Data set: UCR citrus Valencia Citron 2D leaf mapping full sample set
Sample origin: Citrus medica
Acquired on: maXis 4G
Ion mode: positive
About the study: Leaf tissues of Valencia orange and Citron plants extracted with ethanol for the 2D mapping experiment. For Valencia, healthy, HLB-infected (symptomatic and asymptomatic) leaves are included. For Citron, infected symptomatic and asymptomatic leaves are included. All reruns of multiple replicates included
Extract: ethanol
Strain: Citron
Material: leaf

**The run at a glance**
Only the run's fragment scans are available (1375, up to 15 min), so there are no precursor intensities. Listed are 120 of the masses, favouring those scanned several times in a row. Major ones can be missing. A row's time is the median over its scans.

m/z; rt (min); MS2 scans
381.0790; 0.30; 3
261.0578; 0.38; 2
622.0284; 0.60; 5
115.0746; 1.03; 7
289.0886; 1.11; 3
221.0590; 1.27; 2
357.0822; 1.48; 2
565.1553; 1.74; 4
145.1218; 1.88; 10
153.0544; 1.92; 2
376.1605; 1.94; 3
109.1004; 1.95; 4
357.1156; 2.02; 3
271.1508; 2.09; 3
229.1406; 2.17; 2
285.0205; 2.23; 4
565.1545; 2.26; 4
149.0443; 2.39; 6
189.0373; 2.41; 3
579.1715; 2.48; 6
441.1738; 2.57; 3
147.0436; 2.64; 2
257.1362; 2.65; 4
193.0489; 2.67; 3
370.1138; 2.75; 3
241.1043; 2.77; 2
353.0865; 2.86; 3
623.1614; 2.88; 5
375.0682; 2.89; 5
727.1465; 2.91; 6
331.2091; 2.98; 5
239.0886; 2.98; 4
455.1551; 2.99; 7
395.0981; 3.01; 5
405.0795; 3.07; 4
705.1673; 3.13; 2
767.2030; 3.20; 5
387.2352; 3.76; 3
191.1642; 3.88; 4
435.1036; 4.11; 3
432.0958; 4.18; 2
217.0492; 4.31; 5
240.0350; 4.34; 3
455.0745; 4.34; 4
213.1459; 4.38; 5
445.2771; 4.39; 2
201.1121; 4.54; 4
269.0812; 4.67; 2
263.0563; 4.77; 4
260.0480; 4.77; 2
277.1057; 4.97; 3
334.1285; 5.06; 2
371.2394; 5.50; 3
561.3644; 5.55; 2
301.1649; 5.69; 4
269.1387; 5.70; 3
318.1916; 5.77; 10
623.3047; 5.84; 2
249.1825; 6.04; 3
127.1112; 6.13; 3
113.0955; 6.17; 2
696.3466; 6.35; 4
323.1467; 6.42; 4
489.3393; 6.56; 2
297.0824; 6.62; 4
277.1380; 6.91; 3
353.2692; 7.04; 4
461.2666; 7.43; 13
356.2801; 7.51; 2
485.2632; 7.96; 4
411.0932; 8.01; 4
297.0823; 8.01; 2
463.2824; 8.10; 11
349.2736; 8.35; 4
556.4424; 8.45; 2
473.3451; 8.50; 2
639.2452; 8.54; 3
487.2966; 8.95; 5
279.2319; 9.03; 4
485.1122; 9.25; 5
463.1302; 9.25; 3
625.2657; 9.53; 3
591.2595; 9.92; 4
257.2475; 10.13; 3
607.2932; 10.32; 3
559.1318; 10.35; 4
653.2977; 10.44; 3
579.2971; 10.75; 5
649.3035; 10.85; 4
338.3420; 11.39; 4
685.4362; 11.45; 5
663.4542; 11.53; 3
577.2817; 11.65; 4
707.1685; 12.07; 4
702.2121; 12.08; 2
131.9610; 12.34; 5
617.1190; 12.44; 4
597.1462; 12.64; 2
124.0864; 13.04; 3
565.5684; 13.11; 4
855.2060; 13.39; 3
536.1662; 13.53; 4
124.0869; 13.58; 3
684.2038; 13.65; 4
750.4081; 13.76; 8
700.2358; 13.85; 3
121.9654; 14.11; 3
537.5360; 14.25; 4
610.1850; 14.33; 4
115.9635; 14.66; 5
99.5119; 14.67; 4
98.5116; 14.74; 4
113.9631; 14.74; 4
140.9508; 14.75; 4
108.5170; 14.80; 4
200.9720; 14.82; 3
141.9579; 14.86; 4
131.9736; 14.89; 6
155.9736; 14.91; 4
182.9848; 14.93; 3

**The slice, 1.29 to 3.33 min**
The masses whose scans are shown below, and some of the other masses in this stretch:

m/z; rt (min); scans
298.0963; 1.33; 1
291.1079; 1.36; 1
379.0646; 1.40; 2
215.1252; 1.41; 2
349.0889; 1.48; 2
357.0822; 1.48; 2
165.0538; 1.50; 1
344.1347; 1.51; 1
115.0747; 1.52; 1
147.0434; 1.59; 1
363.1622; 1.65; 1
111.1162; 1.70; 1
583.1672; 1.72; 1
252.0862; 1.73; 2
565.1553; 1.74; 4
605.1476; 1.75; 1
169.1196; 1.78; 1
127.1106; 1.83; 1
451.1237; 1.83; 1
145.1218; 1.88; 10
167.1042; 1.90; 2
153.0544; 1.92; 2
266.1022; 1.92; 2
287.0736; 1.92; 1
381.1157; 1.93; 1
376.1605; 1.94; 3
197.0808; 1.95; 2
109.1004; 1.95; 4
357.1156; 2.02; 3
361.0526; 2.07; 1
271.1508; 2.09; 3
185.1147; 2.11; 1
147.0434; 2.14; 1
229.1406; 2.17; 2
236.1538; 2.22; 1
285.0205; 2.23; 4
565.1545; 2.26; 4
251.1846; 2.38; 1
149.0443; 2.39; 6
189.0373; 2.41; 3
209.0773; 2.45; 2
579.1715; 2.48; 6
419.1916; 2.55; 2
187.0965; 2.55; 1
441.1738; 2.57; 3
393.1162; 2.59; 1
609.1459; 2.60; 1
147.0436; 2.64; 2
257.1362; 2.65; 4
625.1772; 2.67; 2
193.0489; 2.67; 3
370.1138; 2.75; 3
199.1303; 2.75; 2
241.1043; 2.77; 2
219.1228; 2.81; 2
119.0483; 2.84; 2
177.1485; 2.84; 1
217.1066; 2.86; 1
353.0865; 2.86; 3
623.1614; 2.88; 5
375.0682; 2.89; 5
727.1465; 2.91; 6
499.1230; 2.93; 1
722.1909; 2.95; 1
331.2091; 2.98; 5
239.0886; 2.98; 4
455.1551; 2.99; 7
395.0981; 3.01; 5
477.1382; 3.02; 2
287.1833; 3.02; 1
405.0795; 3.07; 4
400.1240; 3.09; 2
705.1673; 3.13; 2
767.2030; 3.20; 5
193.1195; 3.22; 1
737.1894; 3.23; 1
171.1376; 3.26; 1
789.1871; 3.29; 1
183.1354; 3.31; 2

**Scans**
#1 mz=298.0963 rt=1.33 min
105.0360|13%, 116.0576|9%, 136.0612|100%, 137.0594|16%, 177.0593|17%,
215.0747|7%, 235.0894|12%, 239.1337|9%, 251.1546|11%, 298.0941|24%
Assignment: [M+H]+ of C11H15N5O3S, probably 5'-methylthioadenosine, CSCC1OC(n2cnc3c(N)ncnc32)C(O)C1O. Estimated probability 0.72.
Candidates for C11H15N5O3S [M+H]+, with the chance of each:
- 5'-methylthioadenosine, CSCC1OC(n2cnc3c(N)ncnc32)C(O)C1O, p=0.72
- other, p=0.28
Annotated peaks:
- 298.0941: precursor
- 137.0594: C8H9O2+
- 136.0612: C5H6N5+ protonated adenine
- 105.0360: C4H9OS+

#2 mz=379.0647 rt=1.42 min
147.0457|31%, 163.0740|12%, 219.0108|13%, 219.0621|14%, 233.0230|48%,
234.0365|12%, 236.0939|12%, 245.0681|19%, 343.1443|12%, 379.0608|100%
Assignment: Tentative composition C15H16NaO10+. A better scan would help confirm this.

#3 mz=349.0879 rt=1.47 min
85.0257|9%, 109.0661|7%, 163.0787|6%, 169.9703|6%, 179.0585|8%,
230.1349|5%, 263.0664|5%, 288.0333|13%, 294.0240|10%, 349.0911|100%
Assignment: Tentative composition C15H18NaO8+. A better scan would help confirm this.

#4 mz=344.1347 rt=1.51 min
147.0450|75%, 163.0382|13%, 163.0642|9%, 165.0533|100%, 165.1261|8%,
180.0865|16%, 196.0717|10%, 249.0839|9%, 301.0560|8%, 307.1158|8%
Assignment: Likely formula C15H21NO8 ([M+H]+, ion C15H22NO8+). A better scan would help confirm this. Estimated probability 0.71.
Candidates for C15H18O8 [M+NH4]+, with the chance of each:
- Coumaroyl Hexoside, O=C(C=Cc1ccc(O)cc1)OC1OC(CO)C(O)C(O)C1O, p=0.09
- O=C(O)C=Cc1ccc(OC2OC(CO)C(O)C(O)C2O)cc1, p=0.05
- other, p=0.86
Annotated peaks:
- 180.0865: C6H14NO5+
- 165.1261: C11H17O+
- 165.0533: C9H9O3+
- 163.0382: C9H7O3+
- 147.0450: C9H7O2+

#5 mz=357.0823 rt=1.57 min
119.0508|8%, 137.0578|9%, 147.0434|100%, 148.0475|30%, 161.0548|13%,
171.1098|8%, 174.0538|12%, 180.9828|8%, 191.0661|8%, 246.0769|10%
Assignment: Tentative composition C15H17O10+. Another ion of the same compound would help confirm this. Estimated probability 0.65.
Annotated peaks:
- 147.0434: C9H7O2+

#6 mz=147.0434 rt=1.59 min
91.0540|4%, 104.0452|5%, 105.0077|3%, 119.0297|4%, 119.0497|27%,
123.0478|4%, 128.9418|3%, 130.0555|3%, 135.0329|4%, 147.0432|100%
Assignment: Ion formula C9H7O2+; adduct and structure open. A better scan would help confirm this. Estimated probability 0.96.
Annotated peaks:
- 147.0432: precursor
- 119.0497: C8H7O+ (CO lost)
- 91.0540: C7H7+ (C2O2 lost)

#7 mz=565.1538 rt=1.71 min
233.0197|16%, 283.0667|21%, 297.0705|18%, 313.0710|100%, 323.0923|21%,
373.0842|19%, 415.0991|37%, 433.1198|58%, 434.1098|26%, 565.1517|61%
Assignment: Likely formula C26H28O14 ([M+H]+, ion C26H29O14+). Estimated probability 0.80. Likely class: Flavonoids.
Annotated peaks:
- 565.1517: precursor
- 415.0991: C21H19O9+
- 323.0923: C19H15O5+
- 313.0710: C17H13O6+
- 283.0667: C9H15O10+

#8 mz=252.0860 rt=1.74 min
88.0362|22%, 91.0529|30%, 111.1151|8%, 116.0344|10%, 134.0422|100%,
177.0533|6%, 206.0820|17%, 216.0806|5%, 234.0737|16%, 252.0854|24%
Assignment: Ion formula C12H14NO5+; adduct and structure open. A better scan would help confirm this.

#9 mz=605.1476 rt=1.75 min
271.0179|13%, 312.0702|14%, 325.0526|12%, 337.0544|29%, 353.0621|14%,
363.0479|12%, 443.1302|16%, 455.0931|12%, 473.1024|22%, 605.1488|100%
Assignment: Tentative composition C26H30NaO15+. Estimated probability 0.83.
Annotated peaks:
- 605.1488: precursor
- 473.1024: C21H22NaO11+
- 363.0479: C18H12NaO7+

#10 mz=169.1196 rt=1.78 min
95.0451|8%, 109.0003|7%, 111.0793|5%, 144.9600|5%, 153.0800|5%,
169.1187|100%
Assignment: Tentative composition C8H18NaO2+.

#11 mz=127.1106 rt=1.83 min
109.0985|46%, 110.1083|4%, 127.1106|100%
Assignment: Tentative composition C8H15O+. A better scan would help confirm this.

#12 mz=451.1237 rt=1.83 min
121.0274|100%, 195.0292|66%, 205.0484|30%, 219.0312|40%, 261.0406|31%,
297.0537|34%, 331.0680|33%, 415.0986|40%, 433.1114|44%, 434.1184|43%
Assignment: [M+H]+ of C21H22O11; best candidate, uncertain: 6C-glucosyl-2-hydroxynaringenin, O=C(CC(=O)c1c(O)cc(O)c(C2OC(CO)C(O)C(O)C2O)c1O)c1ccc(O)cc1. Estimated probability 0.60.
Candidates for C21H22O11 [M+H]+, with the chance of each:
- 6C-glucosyl-2-hydroxynaringenin, O=C(CC(=O)c1c(O)cc(O)c(C2OC(CO)C(O)C(O)C2O)c1O)c1ccc(O)cc1, p=0.60
- O=C1CC(O)(c2ccc(O)cc2)Oc2c1c(O)cc(O)c2C1OC(CO)C(O)C(O)C1O, p=0.10
- other, p=0.30
Annotated peaks:
- 433.1114: C21H21O10+ (H2O lost)
- 415.0986: C21H19O9+ (2 H2O lost)
- 261.0406: C13H9O6+
- 205.0484: C11H9O4+
- 195.0292: C9H7O5+
- 121.0274: C7H5O2+

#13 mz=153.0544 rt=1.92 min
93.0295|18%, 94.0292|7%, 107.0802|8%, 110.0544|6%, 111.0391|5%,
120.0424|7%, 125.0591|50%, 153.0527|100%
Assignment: Mass differences fit CO to 125.0591. No formula scored well. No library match.

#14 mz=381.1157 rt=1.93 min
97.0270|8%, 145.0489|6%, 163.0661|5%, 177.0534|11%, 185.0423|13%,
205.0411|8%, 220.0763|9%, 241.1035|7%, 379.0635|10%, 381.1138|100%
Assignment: Tentative composition C16H22NaO9+. A better scan would help confirm this.

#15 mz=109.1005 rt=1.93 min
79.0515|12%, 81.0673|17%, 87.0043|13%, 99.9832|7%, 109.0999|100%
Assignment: Tentative composition C8H13+. A better scan would help confirm this.

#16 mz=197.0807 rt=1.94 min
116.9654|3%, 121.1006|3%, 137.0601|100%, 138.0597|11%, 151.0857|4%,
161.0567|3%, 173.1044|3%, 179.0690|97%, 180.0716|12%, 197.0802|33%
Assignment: Likely formula C10H12O4 ([M+H]+, ion C10H13O4+). A better scan would help confirm this. Estimated probability 0.84.
Candidates for C10H12O4 [M+H]+, with the chance of each:
- Xanthoxylin, COc1cc(O)c(C(C)=O)c(OC)c1, p=0.12
- 4-acetyl-3,5-dihydroxy-6,6-dimethylcyclohexa-2,4-dien-1-one, CC(=O)C1=C(O)C(C)(C)C(=O)C=C1O, p=0.05
- 2-acetyl-2,3,4,5-tetrahydrooxonine-6,9-dione, CC(=O)C1CCCC(=O)C=CC(=O)O1, p=0.04
- other, p=0.79
Annotated peaks:
- 197.0802: precursor
- 179.0690: C10H11O3+ (H2O lost)
- 137.0601: C8H9O2+ (C2H4O2 lost)

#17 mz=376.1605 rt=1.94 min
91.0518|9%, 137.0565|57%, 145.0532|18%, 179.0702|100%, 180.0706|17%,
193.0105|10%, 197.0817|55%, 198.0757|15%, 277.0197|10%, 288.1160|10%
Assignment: Likely formula C16H22O9 ([M+NH4]+, ion C16H26NO9+). Estimated probability 0.83.
Annotated peaks:
- 198.0757: C9H12NO4+
- 197.0817: C10H13O4+
- 179.0702: C10H11O3+

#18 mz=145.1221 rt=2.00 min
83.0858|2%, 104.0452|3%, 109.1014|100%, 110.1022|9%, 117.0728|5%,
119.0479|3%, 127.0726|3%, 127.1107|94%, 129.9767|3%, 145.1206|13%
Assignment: Likely formula C8H16O2 ([M+H]+, ion C8H17O2+). A better scan would help confirm this. Estimated probability 0.85.
Annotated peaks:
- 145.1206: precursor
- 127.1107: C8H15O+ (H2O lost)
- 109.1014: C8H13+ (2 H2O lost)

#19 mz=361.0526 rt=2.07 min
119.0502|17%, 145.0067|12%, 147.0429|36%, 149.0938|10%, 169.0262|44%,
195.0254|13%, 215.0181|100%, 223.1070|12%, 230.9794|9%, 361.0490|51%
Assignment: Likely formula C15H14O9 ([M+Na]+, ion C15H14NaO9+). A better scan would help confirm this. Estimated probability 0.93.
Candidates for C15H14O9 [M+Na]+, with the chance of each:
- 2-O-acetyl-trans-coutaric acid, CC(=O)OC(C(=O)O)C(OC(=O)C=Cc1ccc(O)cc1)C(=O)O, p=0.09
- O=C(O)CC(C(=O)O)C(OC(=O)C=Cc1ccc(O)cc1)C(=O)O, p=0.06
- O=C(O)CC(CC(=O)O)(OC(=O)C=Cc1ccc(O)cc1)C(=O)O (in silico), p=0.04
- other, p=0.81
Annotated peaks:
- 361.0490: precursor
- 215.0181: C8H7O7+
- 195.0254: C7H8NaO5+
- 169.0262: C9H6NaO2+
- 147.0429: C9H7O2+

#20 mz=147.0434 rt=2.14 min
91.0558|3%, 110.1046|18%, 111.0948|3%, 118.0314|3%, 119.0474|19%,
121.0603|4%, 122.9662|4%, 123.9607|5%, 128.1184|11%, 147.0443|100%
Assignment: Tentative composition C9H7O2+.

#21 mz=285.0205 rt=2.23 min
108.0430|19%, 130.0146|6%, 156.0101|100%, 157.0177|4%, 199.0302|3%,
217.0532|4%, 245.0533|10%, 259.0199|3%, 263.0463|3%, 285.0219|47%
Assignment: [M+H]+ of C10H9ClN4O2S; best candidate, uncertain: Sulfaclozine, Nc1ccc(S(=O)(=O)Nc2cncc(Cl)n2)cc1. Estimated probability 0.52. Likely class: Benzene and substituted derivatives. A better scan would help confirm this.
Candidates for C10H9ClN4O2S [M+H]+, with the chance of each:
- Sulfaclozine, Nc1ccc(S(=O)(=O)Nc2cncc(Cl)n2)cc1, p=0.52
- Sulfachloropyridazine, Nc1ccc(S(=O)(=O)Nc2ccc(Cl)nn2)cc1, p=0.33
- other, p=0.15
Annotated peaks:
- 285.0219: precursor
- 156.0101: C6H6NO2S+

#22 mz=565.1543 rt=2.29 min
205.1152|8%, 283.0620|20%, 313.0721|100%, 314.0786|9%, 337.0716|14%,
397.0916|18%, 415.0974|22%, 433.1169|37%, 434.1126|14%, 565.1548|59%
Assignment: Likely formula C26H28O14 ([M+H]+, ion C26H29O14+). Estimated probability 0.79.
Annotated peaks:
- 565.1548: precursor
- 397.0916: C21H17O8+
- 337.0716: C19H13O6+
- 313.0721: C17H13O6+

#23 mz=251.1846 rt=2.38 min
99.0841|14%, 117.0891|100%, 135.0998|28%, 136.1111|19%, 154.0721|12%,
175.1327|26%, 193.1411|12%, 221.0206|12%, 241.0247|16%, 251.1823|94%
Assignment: Tentative composition C12H27O5+. A better scan would help confirm this. Some main peaks are unassigned, so the spectrum may be mixed.

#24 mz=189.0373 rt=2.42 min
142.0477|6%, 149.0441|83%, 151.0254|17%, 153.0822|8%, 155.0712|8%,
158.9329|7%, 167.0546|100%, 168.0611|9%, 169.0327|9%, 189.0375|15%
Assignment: Likely siloxane background ion. Estimated probability 0.95.

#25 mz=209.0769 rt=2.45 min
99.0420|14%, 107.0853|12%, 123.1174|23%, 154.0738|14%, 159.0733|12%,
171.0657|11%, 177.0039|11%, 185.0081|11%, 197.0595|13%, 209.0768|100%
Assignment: No formula scored well. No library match.

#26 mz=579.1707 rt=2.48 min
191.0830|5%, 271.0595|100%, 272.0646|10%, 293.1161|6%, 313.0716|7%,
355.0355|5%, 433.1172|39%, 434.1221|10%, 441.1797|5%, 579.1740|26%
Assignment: Likely formula C27H30O14 ([M+H]+, ion C27H31O14+). Estimated probability 0.84.
Annotated peaks:
- 579.1740: precursor
- 313.0716: C17H13O6+
- 293.1161: C19H17O3+
- 271.0595: C15H11O5+

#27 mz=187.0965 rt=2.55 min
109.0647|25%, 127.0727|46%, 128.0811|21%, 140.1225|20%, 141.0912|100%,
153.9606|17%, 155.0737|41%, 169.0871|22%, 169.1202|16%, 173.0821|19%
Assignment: Ion formula C9H15O4+; adduct and structure open. A better scan would help confirm this.

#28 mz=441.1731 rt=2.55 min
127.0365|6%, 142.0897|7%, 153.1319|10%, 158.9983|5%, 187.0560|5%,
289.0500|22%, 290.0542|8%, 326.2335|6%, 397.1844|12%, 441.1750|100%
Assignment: Tentative composition C19H30NaO10+.

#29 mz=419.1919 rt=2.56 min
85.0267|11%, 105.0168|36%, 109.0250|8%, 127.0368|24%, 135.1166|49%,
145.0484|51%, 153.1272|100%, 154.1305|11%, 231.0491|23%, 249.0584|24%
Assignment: Likely formula C19H30O10 ([M+H]+, ion C19H31O10+). Estimated probability 0.84. Likely class: Prenol lipids.
Candidates for C19H30O10 [M+H]+, with the chance of each:
- CC(C)C1=CC(OC2OC(COC(=O)CC(=O)O)C(O)C(O)C2O)C(C)(O)CC1, p=0.27
- CC(C)C1=C(OC2OC(COC(=O)CC(=O)O)C(O)C(O)C2O)CC(C)(O)CC1, p=0.05
- other, p=0.68
Annotated peaks:
- 249.0584: C9H13O8+
- 231.0491: C9H11O7+
- 153.1272: C10H17O+
- 145.0484: C6H9O4+
- 135.1166: C10H15+
- 105.0168: C3H5O4+

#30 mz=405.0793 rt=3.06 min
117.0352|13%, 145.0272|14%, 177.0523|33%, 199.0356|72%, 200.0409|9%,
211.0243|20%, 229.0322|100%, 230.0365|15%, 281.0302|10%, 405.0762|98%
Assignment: Likely formula C17H18O10 ([M+Na]+, ion C17H18NaO10+). Estimated probability 0.96.
Candidates for C17H18O10 [M+Na]+, with the chance of each:
- COC(=O)C(O)C1OC(=O)C(O)C1OC(=O)C=Cc1ccc(O)c(OC)c1, p=0.21
- COC(=O)C(CC(=O)O)C(OC(=O)C=Cc1ccc(O)c(OC)c1)C(=O)O (in silico), p=0.09
- COC(=O)C(OC(=O)C=Cc1ccc(O)c(OC)c1)C(CC(=O)O)C(=O)O (in silico), p=0.03
- other, p=0.67
Annotated peaks:
- 405.0762: precursor
- 281.0302: C12H9O8+
- 211.0243: C9H7O6+
- 199.0356: C10H8NaO3+
- 177.0523: C8H10NaO3+
- 145.0272: C9H5O2+

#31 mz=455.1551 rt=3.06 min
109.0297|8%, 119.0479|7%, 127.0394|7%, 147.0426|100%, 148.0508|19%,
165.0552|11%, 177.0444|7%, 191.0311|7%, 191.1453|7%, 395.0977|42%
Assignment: Likely formula C21H26O11 ([M+H]+, ion C21H27O11+). Estimated probability 0.93. Likely class: Cinnamic acids and derivatives.
Annotated peaks:
- 395.0977: C18H19O10+ (C3H8O lost)
- 165.0552: C9H9O3+
- 147.0426: C9H7O2+
- 127.0394: C6H7O3+
- 119.0479: C8H7O+

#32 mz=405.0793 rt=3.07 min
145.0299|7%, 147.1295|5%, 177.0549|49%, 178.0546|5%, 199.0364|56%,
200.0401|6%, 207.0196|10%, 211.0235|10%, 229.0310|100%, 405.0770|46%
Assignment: Likely formula C17H18O10 ([M+Na]+, ion C17H18NaO10+). Estimated probability 0.97.
Candidates for C17H18O10 [M+Na]+, with the chance of each:
- COC(=O)C(O)C1OC(=O)C(O)C1OC(=O)C=Cc1ccc(O)c(OC)c1, p=0.21
- COC(=O)C(CC(=O)O)C(OC(=O)C=Cc1ccc(O)c(OC)c1)C(=O)O (in silico), p=0.09
- COC(=O)C(OC(=O)C=Cc1ccc(O)c(OC)c1)C(CC(=O)O)C(=O)O (in silico), p=0.03
- other, p=0.67
Annotated peaks:
- 405.0770: precursor
- 229.0310: C7H10NaO7+
- 211.0235: C9H7O6+
- 199.0364: C10H8NaO3+
- 177.0549: C10H9O3+

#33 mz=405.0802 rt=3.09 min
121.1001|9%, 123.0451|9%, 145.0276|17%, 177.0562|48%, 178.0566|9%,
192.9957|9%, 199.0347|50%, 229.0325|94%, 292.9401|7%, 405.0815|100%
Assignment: Likely formula C17H18O10 ([M+Na]+, ion C17H18NaO10+). Estimated probability 0.95.
Candidates for C17H18O10 [M+Na]+, with the chance of each:
- COC(=O)C(O)C1OC(=O)C(O)C1OC(=O)C=Cc1ccc(O)c(OC)c1, p=0.21
- COC(=O)C(CC(=O)O)C(OC(=O)C=Cc1ccc(O)c(OC)c1)C(=O)O (in silico), p=0.09
- COC(=O)C(OC(=O)C=Cc1ccc(O)c(OC)c1)C(CC(=O)O)C(=O)O (in silico), p=0.03
- other, p=0.67
Annotated peaks:
- 405.0815: precursor
- 199.0347: C10H8NaO3+
- 145.0276: C9H5O2+
- 123.0451: C7H7O2+
- 121.1001: C9H13+

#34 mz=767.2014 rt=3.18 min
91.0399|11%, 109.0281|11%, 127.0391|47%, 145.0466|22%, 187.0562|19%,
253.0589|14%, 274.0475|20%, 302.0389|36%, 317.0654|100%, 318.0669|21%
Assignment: Tentative composition C34H39O20+. Estimated probability 0.82.
Annotated peaks:
- 317.0654: C16H13O7+
- 127.0391: C6H7O3+
- 109.0281: C6H5O2+
- 91.0399: C3H7O3+

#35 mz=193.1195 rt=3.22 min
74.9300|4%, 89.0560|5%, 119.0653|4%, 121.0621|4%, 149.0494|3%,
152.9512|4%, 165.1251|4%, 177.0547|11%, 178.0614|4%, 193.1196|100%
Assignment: Ion formula C10H18NaO2+; adduct and structure open. Another ion of the same compound would help confirm this.

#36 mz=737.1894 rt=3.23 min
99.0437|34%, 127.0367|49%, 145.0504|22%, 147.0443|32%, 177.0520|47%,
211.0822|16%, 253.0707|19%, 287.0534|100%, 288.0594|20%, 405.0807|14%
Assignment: Tentative composition C33H37O19+. A better scan would help confirm this. Estimated probability 0.77.
Annotated peaks:
- 405.0807: C19H17O10+
- 287.0534: C15H11O6+
- 253.0707: C12H13O6+
- 211.0822: C7H15O7+
- 147.0443: C9H7O2+
- 145.0504: C6H9O4+
- 99.0437: C5H7O2+

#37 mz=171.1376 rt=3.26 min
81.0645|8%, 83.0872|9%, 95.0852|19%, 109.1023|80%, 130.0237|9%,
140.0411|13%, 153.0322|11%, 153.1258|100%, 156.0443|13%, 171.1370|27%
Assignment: Likely formula C10H18O2 ([M+H]+, ion C10H19O2+). A better scan would help confirm this. Estimated probability 0.93.
Annotated peaks:
- 171.1370: precursor
- 153.1258: C10H17O+ (H2O lost)
- 95.0852: C7H11+ (C3H8O2 lost)

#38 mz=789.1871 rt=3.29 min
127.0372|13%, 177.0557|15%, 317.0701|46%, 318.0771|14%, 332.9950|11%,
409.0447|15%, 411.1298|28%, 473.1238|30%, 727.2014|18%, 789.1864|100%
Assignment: Likely formula C34H38O20 ([M+Na]+, ion C34H38NaO20+). Another ion of the same compound would help confirm this. Estimated probability 0.81.
Annotated peaks:
- 789.1864: precursor
- 317.0701: C9H17O12+

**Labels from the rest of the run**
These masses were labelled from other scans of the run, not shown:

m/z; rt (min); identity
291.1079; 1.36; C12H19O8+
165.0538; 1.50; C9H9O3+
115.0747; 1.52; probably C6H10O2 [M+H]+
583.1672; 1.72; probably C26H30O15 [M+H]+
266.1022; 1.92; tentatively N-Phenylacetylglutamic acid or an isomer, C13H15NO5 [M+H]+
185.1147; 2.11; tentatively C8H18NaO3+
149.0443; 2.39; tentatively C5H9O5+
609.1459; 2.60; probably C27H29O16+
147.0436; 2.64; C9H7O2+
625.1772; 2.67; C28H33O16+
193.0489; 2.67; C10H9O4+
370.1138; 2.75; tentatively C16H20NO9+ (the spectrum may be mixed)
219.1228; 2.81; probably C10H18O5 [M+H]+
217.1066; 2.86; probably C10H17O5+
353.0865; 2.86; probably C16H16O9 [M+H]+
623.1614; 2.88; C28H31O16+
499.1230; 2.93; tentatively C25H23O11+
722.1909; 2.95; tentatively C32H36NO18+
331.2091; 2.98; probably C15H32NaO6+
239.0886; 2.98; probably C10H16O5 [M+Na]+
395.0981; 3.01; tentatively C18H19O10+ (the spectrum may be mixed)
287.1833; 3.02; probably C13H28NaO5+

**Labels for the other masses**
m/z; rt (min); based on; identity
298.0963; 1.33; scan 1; likely 5'-methylthioadenosine, C11H15N5O3S [M+H]+
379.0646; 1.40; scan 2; tentatively C15H16NaO10+
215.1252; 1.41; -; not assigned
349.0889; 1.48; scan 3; tentatively C15H18NaO8+
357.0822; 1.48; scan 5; tentatively C15H17O10+
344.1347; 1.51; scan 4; probably C15H21NO8 [M+H]+
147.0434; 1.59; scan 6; probably C9H7O2+
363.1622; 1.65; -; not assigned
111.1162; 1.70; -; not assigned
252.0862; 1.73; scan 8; probably C12H14NO5+
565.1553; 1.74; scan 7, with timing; probably [M+H-H2O]+ of the molecule that gives 583.1672 (C26H30O15)
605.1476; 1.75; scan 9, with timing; probably [M+Na]+ of the molecule that gives 583.1672 (C26H30O15)
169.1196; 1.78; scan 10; tentatively C8H18NaO2+
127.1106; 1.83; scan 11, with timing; probably [M+H-H2O]+ of the molecule that gives 145.1218 (C8H16O2)
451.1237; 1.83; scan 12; tentatively 6C-glucosyl-2-hydroxynaringenin, C21H22O11 [M+H]+
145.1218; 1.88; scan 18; probably C8H16O2 [M+H]+
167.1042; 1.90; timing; probably [M+Na]+ of the molecule that gives 145.1218 (C8H16O2)
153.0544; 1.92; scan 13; not assigned
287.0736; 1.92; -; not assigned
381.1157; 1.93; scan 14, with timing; probably [M+Na]+ of the molecule that gives 376.1605 (C16H22O9)
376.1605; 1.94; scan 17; probably C16H22O9 [M+NH4]+
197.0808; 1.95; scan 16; probably C10H12O4 [M+H]+
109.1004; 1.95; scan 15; tentatively C8H13+
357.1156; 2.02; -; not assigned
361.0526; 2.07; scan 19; probably C15H14O9 [M+Na]+
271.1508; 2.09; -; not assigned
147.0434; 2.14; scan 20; tentatively C9H7O2+
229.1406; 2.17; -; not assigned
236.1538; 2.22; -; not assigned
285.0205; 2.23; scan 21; tentatively Sulfaclozine, C10H9ClN4O2S [M+H]+, often an added standard
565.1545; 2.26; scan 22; probably C26H28O14 [M+H]+
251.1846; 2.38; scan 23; tentatively C12H27O5+ (the spectrum may be mixed)
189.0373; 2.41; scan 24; probably a siloxane background ion
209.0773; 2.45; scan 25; not assigned
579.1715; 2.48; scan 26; probably C27H30O14 [M+H]+
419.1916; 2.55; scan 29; probably C19H30O10 [M+H]+
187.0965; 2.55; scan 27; probably C9H15O4+
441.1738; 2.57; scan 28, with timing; probably [M+Na]+ of the molecule that gives 419.1916 (C19H30O10)
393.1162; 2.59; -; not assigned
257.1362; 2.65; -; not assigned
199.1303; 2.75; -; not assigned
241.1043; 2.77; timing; probably [M+Na]+ of the molecule that gives 219.1228 (C10H18O5)
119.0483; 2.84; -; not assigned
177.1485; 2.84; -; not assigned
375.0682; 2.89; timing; probably [M+Na]+ of the molecule that gives 353.0865 (C16H16O9)
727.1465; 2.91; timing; probably [2M+Na]+ of the molecule that gives 353.0865 (C16H16O9)
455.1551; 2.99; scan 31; probably C21H26O11 [M+H]+
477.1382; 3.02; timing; probably [M+Na]+ of the molecule that gives 455.1551 (C21H26O11)
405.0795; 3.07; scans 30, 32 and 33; probably C17H18O10 [M+Na]+
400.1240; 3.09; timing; probably [M+NH4]+ of the molecule that gives 405.0795 (C17H18O10)
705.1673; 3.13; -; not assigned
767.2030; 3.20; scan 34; tentatively C34H39O20+
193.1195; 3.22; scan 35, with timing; probably [M+Na]+ of the molecule that gives 171.1376 (C10H18O2)
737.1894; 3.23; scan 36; tentatively C33H37O19+
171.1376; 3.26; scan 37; probably C10H18O2 [M+H]+
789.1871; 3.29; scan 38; probably C34H38O20 [M+Na]+
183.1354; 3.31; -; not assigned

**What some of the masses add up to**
- At 1.72 min, 3 masses probably come from one molecule, C26H30O15: 583.1672 [M+H]+, 605.1476 [M+Na]+ and 565.1553 [M+H-H2O]+.
- At 1.88 min, 3 masses probably come from one molecule, C8H16O2: 145.1218 [M+H]+, 167.1042 [M+Na]+ and 127.1106 [M+H-H2O]+.
- At 1.94 min, 2 masses probably come from one molecule, C16H22O9: 376.1605 [M+NH4]+ and 381.1157 [M+Na]+.
- At 2.55 min, 2 masses probably come from one molecule, C19H30O10: 419.1916 [M+H]+ and 441.1738 [M+Na]+.
- At 2.81 min, 2 masses probably come from one molecule, C10H18O5: 219.1228 [M+H]+ and 241.1043 [M+Na]+.
- At 2.86 min, 3 masses probably come from one molecule, C16H16O9: 353.0865 [M+H]+, 375.0682 [M+Na]+ and 727.1465 [2M+Na]+.
- At 2.99 min, 2 masses probably come from one molecule, C21H26O11: 455.1551 [M+H]+ and 477.1382 [M+Na]+.
- At 3.07 min, 2 masses probably come from one molecule, C17H18O10: 405.0795 [M+Na]+ and 400.1240 [M+NH4]+.
- At 3.26 min, 2 masses probably come from one molecule, C10H18O2: 171.1376 [M+H]+ and 193.1195 [M+Na]+.